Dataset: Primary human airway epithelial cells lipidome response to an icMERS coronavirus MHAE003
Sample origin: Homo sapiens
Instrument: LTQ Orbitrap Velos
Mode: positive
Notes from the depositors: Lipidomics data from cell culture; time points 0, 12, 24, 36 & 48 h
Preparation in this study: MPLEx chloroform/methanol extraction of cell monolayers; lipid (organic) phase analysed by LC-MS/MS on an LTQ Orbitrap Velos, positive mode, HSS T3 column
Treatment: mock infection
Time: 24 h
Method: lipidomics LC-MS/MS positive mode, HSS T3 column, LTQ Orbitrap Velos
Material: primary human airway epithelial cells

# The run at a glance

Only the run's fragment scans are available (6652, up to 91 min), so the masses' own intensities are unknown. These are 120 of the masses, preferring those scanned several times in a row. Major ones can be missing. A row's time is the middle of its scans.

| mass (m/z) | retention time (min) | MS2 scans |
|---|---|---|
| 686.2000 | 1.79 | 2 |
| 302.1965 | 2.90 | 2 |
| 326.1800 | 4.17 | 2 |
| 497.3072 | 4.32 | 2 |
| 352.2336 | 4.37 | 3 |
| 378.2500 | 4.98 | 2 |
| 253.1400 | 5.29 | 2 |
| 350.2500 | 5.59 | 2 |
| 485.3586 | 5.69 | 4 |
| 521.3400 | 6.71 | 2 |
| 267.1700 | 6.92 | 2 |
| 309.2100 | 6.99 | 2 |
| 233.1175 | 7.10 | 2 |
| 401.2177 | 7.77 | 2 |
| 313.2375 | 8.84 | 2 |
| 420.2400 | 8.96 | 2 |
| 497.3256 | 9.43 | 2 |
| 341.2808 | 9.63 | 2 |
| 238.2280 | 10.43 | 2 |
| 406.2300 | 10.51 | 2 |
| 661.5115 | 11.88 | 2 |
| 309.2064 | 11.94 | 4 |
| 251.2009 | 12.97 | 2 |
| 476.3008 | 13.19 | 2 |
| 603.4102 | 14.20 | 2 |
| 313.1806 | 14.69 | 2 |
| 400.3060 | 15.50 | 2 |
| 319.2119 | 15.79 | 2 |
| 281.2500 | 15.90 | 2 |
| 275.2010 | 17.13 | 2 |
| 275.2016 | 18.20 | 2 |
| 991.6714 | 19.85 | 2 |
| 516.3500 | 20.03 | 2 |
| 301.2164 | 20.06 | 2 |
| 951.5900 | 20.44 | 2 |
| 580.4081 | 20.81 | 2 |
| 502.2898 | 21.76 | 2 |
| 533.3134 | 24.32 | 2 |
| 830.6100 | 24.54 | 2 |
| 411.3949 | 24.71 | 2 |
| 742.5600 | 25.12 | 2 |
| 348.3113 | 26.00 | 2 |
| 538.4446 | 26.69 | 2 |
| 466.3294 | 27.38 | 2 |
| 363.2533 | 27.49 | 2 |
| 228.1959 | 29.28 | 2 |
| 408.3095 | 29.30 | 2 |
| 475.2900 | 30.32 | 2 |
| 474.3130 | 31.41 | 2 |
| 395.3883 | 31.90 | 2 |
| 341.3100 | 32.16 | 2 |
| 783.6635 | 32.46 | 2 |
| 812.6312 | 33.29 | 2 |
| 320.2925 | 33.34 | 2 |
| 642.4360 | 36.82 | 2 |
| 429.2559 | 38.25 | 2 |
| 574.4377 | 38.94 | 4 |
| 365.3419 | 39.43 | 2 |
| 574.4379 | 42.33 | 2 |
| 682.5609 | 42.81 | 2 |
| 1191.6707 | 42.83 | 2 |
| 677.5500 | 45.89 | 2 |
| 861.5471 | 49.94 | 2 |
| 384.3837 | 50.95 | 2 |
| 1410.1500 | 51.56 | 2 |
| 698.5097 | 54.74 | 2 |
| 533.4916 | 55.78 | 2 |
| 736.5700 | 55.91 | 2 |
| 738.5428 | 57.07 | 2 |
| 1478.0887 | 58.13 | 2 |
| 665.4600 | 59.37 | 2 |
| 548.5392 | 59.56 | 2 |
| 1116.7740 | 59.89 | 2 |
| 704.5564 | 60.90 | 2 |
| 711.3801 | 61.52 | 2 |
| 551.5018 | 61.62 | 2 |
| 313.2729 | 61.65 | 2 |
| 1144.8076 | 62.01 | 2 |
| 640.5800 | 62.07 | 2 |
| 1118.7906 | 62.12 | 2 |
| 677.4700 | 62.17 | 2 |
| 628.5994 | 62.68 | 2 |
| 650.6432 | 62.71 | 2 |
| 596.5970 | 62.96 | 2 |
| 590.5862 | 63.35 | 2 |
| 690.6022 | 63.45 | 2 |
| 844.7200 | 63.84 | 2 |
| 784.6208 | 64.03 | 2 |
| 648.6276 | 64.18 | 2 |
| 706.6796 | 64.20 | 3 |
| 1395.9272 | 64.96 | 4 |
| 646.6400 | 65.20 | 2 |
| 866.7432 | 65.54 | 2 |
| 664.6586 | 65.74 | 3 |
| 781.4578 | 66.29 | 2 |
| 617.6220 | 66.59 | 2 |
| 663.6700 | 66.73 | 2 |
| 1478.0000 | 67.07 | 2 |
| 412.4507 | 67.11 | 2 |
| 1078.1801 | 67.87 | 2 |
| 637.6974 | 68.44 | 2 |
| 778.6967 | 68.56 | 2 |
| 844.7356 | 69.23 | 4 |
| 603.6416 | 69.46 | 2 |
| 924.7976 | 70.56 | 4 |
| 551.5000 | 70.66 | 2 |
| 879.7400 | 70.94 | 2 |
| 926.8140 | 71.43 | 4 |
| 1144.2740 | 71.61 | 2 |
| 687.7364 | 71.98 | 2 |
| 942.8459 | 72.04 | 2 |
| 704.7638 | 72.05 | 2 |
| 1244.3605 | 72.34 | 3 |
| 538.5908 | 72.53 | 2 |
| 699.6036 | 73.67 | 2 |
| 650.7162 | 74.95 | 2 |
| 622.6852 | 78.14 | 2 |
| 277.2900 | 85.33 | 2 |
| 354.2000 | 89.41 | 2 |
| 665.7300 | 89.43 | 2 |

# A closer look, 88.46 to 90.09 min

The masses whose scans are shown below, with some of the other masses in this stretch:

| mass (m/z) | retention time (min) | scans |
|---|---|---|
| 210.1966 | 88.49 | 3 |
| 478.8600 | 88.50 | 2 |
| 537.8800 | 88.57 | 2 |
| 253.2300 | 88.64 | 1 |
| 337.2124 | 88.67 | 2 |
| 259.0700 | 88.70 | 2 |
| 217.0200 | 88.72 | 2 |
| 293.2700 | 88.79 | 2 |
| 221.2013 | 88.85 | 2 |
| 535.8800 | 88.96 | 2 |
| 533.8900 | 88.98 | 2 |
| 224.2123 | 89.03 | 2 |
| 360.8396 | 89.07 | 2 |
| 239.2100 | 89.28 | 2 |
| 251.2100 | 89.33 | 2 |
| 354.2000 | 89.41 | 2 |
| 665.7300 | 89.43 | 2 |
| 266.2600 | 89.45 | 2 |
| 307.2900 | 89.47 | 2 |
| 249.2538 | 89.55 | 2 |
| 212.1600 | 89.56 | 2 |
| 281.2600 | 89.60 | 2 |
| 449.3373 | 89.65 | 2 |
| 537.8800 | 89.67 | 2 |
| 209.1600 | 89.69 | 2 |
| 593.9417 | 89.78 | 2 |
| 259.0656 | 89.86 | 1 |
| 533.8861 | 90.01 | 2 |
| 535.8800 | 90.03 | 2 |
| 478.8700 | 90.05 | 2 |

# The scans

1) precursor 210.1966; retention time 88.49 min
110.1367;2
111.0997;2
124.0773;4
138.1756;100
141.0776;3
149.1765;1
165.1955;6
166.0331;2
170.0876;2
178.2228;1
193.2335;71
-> The ion is C12H24N3+. This scan alone may not settle the call. Some main peaks are unassigned, so the spectrum may be mixed.

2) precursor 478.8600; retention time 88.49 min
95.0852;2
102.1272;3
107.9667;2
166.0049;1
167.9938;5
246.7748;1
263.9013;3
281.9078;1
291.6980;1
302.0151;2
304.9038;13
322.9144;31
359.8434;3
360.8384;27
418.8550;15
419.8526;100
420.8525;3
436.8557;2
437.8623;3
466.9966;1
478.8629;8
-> Reads as inorganic or metal-containing ion. Estimated probability 0.80.

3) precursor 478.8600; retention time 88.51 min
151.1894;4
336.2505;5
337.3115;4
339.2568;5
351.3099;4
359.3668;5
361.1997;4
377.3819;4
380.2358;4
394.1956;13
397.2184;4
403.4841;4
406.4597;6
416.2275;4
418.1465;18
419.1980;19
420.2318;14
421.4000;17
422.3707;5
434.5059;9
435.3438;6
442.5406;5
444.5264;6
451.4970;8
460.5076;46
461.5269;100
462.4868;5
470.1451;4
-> Reads as inorganic or metal-containing ion. This scan alone may not settle the call. Estimated probability 0.78.

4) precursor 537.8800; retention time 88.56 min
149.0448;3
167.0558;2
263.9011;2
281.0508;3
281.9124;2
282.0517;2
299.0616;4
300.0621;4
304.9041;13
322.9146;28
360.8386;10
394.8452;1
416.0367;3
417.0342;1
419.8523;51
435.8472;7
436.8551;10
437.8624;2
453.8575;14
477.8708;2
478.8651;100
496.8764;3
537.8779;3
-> Reads as inorganic or metal-containing ion. Estimated probability 0.80.

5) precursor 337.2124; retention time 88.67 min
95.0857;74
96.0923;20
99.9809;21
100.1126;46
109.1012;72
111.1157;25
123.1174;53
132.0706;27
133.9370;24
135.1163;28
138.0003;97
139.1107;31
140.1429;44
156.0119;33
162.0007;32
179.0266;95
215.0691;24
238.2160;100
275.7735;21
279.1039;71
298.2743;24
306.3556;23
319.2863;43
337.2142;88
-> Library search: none. Formula: undetermined. Fragments with one fitting formula: 140.1429 C9H18N+, 135.1163 C10H15+, 123.1174 C9H15+, 111.1157 C8H15+, 109.1012 C8H13+, 100.1126 C6H14N+, 95.0857 C7H11+.

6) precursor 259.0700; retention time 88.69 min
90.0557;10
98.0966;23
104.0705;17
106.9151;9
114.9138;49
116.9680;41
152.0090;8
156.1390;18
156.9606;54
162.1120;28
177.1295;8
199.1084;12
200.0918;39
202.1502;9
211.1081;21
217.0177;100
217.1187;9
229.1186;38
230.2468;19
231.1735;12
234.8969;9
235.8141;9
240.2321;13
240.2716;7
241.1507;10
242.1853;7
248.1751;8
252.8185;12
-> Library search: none. Formula: undetermined. Fragments with one fitting formula: 104.0705 C4H10NO2+, 90.0557 C3H8NO2+.

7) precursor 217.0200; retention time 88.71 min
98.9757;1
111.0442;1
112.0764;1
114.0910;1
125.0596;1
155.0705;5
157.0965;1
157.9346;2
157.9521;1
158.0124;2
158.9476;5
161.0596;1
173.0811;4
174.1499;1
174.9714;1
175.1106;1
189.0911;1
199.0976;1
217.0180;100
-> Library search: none. Formula: undetermined.

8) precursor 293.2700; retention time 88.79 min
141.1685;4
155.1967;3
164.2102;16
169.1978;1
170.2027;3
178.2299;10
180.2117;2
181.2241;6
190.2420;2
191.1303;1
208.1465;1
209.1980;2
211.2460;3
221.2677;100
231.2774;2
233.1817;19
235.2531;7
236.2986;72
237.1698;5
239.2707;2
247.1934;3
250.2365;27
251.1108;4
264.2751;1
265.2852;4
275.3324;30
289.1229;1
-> The ion is C17H33N4+. This scan alone may not settle the call. Some main peaks are unassigned, so the spectrum may be mixed.

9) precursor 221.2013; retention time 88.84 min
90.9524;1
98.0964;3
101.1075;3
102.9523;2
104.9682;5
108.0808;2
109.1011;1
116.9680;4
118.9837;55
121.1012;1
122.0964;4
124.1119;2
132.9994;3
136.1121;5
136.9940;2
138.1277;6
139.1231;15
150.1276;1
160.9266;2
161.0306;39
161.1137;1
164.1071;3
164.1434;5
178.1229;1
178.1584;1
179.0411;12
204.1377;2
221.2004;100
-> Tentative composition C14H25N2+. This ion alone may not settle the call.

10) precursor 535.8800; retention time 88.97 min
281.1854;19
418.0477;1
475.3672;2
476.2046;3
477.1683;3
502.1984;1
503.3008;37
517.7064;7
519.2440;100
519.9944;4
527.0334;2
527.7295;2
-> Reads as siloxane background ion. This scan alone may not settle the call. Estimated probability 0.93.

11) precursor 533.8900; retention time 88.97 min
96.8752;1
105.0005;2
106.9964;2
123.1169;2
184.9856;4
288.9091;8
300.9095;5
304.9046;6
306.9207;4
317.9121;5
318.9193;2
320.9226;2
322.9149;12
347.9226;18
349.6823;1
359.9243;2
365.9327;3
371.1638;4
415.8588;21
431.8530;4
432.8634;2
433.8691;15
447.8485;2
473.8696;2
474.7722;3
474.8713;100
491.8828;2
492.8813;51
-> Reads as inorganic or metal-containing ion. Estimated probability 0.80.

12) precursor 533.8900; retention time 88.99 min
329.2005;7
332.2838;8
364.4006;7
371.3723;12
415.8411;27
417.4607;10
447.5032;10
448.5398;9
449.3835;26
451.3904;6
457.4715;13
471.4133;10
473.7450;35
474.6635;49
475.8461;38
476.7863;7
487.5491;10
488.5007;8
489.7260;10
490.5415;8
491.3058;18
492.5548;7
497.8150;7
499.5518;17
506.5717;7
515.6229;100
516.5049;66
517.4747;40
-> Reads as inorganic or metal-containing ion. This scan alone may not settle the call. Estimated probability 0.78.

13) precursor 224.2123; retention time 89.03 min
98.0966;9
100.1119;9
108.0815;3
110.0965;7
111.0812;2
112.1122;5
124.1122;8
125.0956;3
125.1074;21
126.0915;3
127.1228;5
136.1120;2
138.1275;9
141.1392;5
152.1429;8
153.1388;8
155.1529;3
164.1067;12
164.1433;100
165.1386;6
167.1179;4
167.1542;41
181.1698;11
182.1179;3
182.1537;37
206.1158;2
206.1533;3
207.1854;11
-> Likely formula C13H25N3 ([M+H]+, ion C13H26N3+). Estimated probability 0.87.
Peak assignments:
m/z 98.0966 C6H12N+ loss of C7H14N2
m/z 100.1119 C6H14N+ loss of C7H12N2
m/z 110.0965 C7H12N+ loss of C6H14N2
m/z 112.1122 C7H14N+ loss of C6H12N2
m/z 124.1122 C8H14N+ loss of C5H12N2
m/z 125.1074 C7H13N2+ loss of C6H13N
m/z 127.1228 C7H15N2+ loss of C6H11N
m/z 138.1275 C9H16N+ loss of C4H10N2
m/z 141.1392 C8H17N2+ loss of C5H9N
m/z 152.1429 C10H18N+ loss of C3H8N2
m/z 153.1388 C9H17N2+ loss of C4H9N
m/z 164.1433 C11H18N+ loss of C2H8N2
m/z 165.1386 C10H17N2+ loss of C3H9N
m/z 167.1542 C10H19N2+ loss of C3H7N
m/z 181.1698 C11H21N2+ loss of C2H5N
m/z 207.1854 C13H23N2+ loss of NH3
Structure candidates for C13H25N3 [M+H]+, most likely first:
CC(C)C1N2CC3(C)CN1CC(C)(C2)C3N: 0.11
none of these: 0.89

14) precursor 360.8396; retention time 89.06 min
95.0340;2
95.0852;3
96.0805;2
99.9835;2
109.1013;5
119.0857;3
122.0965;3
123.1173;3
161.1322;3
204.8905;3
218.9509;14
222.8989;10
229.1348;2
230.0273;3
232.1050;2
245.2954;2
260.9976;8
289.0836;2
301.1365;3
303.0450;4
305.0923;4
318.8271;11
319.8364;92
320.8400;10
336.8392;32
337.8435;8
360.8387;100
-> Reads as inorganic or metal-containing ion. Estimated probability 0.80.

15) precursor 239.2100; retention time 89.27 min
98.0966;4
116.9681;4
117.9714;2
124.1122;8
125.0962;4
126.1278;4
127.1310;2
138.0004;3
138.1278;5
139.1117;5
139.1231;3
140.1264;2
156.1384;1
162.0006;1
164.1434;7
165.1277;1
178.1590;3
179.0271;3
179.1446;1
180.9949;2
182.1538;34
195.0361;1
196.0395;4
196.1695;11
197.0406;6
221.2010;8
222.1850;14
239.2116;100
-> Likely formula C14H26N2O ([M+H]+, ion C14H27N2O+). Estimated probability 0.71.
Peak assignments:
m/z 98.0966 C6H12N+ loss of C8H15NO
m/z 124.1122 C8H14N+ loss of C6H13NO
m/z 125.0962 C8H13O+ loss of C6H14N2
m/z 126.1278 C8H16N+ loss of C6H11NO
m/z 138.1278 C9H16N+ loss of C5H11NO
m/z 139.1117 C9H15O+ loss of C5H12N2
m/z 139.1231 C8H15N2+ loss of C6H12O
m/z 164.1434 C11H18N+ loss of C3H9NO
m/z 178.1590 C12H20N+ loss of C2H7NO
m/z 182.1538 C11H20NO+ loss of C3H7N
m/z 196.1695 C12H22NO+ loss of C2H5N
m/z 221.2010 C14H25N2+ loss of H2O
m/z 222.1850 C14H24NO+ loss of NH3
m/z 239.2116 C14H27N2O+ precursor

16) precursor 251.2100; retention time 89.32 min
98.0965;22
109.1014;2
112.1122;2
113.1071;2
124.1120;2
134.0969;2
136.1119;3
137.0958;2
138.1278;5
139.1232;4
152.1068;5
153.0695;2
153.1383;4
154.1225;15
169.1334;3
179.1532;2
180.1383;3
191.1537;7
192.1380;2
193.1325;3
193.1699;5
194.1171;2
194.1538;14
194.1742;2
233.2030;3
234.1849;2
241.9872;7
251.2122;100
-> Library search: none. Ranked ion formulas (unconfirmed): C15H27N2O+, score 0.88. The first would be C15H26N2O as [M+H]+. Under C15H27N2O+: fragments: 234.1849 C15H24NO+, 233.2030 C15H25N2+, 194.1538 C12H20NO+, 193.1699 C12H21N2+, 193.1325 C11H17N2O+, 192.1380 C12H18NO+, 191.1537 C12H19N2+, 180.1383 C11H18NO+, 179.1532 C11H19N2+, 169.1334 C9H17N2O+, 154.1225 C9H16NO+, 153.1383 C9H17N2+, 152.1068 C9H14NO+, 139.1232 C8H15N2+, 138.1278 C9H16N+, 137.0958 C9H13O+, 136.1119 C9H14N+, 134.0969 C9H12N+, 124.1120 C8H14N+, 113.1071 C6H13N2+, 112.1122 C7H14N+, 109.1014 C8H13+, 98.0965 C6H12N+.

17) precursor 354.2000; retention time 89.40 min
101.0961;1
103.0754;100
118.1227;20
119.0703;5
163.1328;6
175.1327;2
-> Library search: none. Ranked ion formulas (unconfirmed): C17H28N3O5+, score 0.12. Fragments with one fitting formula: 163.1328 C8H19O3+, 119.0703 C5H11O3+, 118.1227 C6H16NO+.

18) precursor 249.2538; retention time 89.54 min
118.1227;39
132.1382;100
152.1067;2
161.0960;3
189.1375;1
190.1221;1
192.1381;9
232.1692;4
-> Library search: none. Formula: undetermined. Fragments with one fitting formula: 132.1382 C7H18NO+, 118.1227 C6H16NO+.

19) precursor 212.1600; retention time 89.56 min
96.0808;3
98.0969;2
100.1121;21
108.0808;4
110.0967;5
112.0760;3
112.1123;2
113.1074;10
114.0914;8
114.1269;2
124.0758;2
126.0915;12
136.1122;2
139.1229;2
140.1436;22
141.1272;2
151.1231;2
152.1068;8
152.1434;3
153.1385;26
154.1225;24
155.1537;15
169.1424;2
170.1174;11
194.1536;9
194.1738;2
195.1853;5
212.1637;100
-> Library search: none. Formula: undetermined. Fragments with one fitting formula: 114.1269 C7H16N+.

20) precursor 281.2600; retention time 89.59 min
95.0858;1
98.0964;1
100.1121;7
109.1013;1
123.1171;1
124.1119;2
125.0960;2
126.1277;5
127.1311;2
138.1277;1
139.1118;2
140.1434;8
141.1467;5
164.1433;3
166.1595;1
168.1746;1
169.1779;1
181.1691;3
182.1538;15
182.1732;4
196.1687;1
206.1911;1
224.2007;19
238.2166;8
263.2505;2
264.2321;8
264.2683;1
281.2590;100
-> Likely formula C17H32N2O ([M+H]+, ion C17H33N2O+). Estimated probability 0.73.
Peak assignments:
m/z 95.0858 C7H11+ loss of C10H22N2O
m/z 98.0964 C6H12N+ loss of C11H21NO
m/z 100.1121 C6H14N+ loss of C11H19NO
m/z 109.1013 C8H13+ loss of C9H20N2O
m/z 123.1171 C9H15+ loss of C8H18N2O
m/z 124.1119 C8H14N+ loss of C9H19NO
m/z 125.0960 C8H13O+ loss of C9H20N2
m/z 126.1277 C8H16N+ loss of C9H17NO
m/z 138.1277 C9H16N+ loss of C8H17NO
m/z 139.1118 C9H15O+ loss of C8H18N2
m/z 140.1434 C9H18N+ loss of C8H15NO
m/z 164.1433 C11H18N+ loss of C6H15NO
m/z 166.1595 C11H20N+ loss of C6H13NO
m/z 168.1746 C11H22N+ loss of C6H11NO
m/z 181.1691 C11H21N2+ loss of C6H12O
m/z 182.1538 C11H20NO+ loss of C6H13N
m/z 196.1687 C12H22NO+ loss of C5H11N
m/z 206.1911 C14H24N+ loss of C3H9NO
m/z 224.2007 C14H26NO+ loss of C3H7N
m/z 238.2166 C15H28NO+ loss of C2H5N
m/z 264.2321 C17H30NO+ loss of NH3
m/z 281.2590 C17H33N2O+ precursor

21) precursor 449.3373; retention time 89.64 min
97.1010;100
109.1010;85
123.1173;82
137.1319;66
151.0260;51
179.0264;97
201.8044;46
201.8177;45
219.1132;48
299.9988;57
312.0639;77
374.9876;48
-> Tentative composition C26H45N2O4+. This scan alone may not settle the call. Estimated probability 0.68.
Peak assignments:
m/z 97.1010 C7H13+
m/z 109.1010 C8H13+
m/z 123.1173 C9H15+
m/z 137.1319 C10H17+
m/z 151.0260 C7H5NO3+•
m/z 219.1132 C12H15N2O2+

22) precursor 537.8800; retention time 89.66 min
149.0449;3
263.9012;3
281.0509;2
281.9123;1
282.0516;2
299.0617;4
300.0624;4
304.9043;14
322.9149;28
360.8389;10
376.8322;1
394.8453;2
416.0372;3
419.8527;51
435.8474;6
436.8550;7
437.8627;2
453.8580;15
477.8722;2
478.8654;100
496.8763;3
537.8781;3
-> Reads as inorganic or metal-containing ion. Estimated probability 0.80.

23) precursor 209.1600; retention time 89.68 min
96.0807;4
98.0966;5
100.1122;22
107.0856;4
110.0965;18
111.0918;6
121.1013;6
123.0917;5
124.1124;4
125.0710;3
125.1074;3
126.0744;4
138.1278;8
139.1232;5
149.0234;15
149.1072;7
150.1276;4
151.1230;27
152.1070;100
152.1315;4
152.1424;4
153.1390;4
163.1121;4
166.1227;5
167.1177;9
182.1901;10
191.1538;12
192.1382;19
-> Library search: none. Formula: undetermined.

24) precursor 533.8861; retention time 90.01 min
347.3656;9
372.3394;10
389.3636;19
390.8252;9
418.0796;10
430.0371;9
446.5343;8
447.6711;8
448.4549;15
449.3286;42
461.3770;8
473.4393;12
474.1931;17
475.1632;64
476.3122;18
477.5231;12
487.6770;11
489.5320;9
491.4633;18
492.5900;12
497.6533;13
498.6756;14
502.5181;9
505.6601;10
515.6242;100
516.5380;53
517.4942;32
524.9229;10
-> Reads as inorganic or metal-containing ion. This scan alone may not settle the call. Estimated probability 0.75.

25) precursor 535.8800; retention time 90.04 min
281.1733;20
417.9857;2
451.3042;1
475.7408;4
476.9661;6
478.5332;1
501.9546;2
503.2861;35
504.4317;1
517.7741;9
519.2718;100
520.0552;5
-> Reads as siloxane background ion. This scan alone may not settle the call. Estimated probability 0.93.

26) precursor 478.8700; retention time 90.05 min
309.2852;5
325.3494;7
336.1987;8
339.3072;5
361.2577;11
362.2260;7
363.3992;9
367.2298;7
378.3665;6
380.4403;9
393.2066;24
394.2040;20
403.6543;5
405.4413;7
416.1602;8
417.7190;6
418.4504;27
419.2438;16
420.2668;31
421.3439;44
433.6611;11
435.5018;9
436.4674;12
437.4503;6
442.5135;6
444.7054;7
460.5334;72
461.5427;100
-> Reads as inorganic or metal-containing ion. This scan alone may not settle the call. Estimated probability 0.78.

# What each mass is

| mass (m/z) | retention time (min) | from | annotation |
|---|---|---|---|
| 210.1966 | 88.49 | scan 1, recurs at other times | probably C12H24N3+ (the spectrum may be mixed) (perhaps background, or a peak's tail) |
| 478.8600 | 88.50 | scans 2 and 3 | probably an inorganic or metal-containing ion |
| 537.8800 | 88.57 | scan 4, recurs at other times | probably an inorganic or metal-containing ion (perhaps background, or a peak's tail) |
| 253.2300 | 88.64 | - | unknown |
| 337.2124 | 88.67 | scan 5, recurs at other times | unknown (perhaps background, or a peak's tail) |
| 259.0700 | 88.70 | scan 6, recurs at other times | unknown (perhaps background, or a peak's tail) |
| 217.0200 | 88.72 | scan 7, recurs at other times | unknown (perhaps background, or a peak's tail) |
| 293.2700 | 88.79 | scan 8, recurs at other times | probably C17H33N4+ (the spectrum may be mixed) (perhaps background, or a peak's tail) |
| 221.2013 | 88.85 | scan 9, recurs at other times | tentatively C14H25N2+ (perhaps background, or a peak's tail) |
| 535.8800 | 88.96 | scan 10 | probably a siloxane background ion |
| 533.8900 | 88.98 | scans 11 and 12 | probably an inorganic or metal-containing ion |
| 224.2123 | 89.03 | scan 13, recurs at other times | probably C13H25N3 [M+H]+ (perhaps background, or a peak's tail) |
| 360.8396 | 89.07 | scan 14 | probably an inorganic or metal-containing ion |
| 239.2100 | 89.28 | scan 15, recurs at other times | probably C14H26N2O [M+H]+ (perhaps background, or a peak's tail) |
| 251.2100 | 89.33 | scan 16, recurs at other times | unknown (perhaps background, or a peak's tail) |
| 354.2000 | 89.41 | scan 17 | unknown |
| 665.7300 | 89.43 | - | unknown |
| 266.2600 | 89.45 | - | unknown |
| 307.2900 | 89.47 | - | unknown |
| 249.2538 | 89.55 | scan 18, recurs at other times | unknown (perhaps background, or a peak's tail) |
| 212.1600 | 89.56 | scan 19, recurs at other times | unknown (perhaps background, or a peak's tail) |
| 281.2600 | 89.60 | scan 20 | probably C17H32N2O [M+H]+ |
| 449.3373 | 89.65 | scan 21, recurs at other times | tentatively C26H45N2O4+ (perhaps background, or a peak's tail) |
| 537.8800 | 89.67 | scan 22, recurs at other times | probably an inorganic or metal-containing ion (perhaps background, or a peak's tail) |
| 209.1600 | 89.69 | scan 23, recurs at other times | unknown (perhaps background, or a peak's tail) |
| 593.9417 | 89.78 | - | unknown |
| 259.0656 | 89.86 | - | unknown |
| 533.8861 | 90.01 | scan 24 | probably an inorganic or metal-containing ion |
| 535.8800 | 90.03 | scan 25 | probably a siloxane background ion |
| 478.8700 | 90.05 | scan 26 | probably an inorganic or metal-containing ion |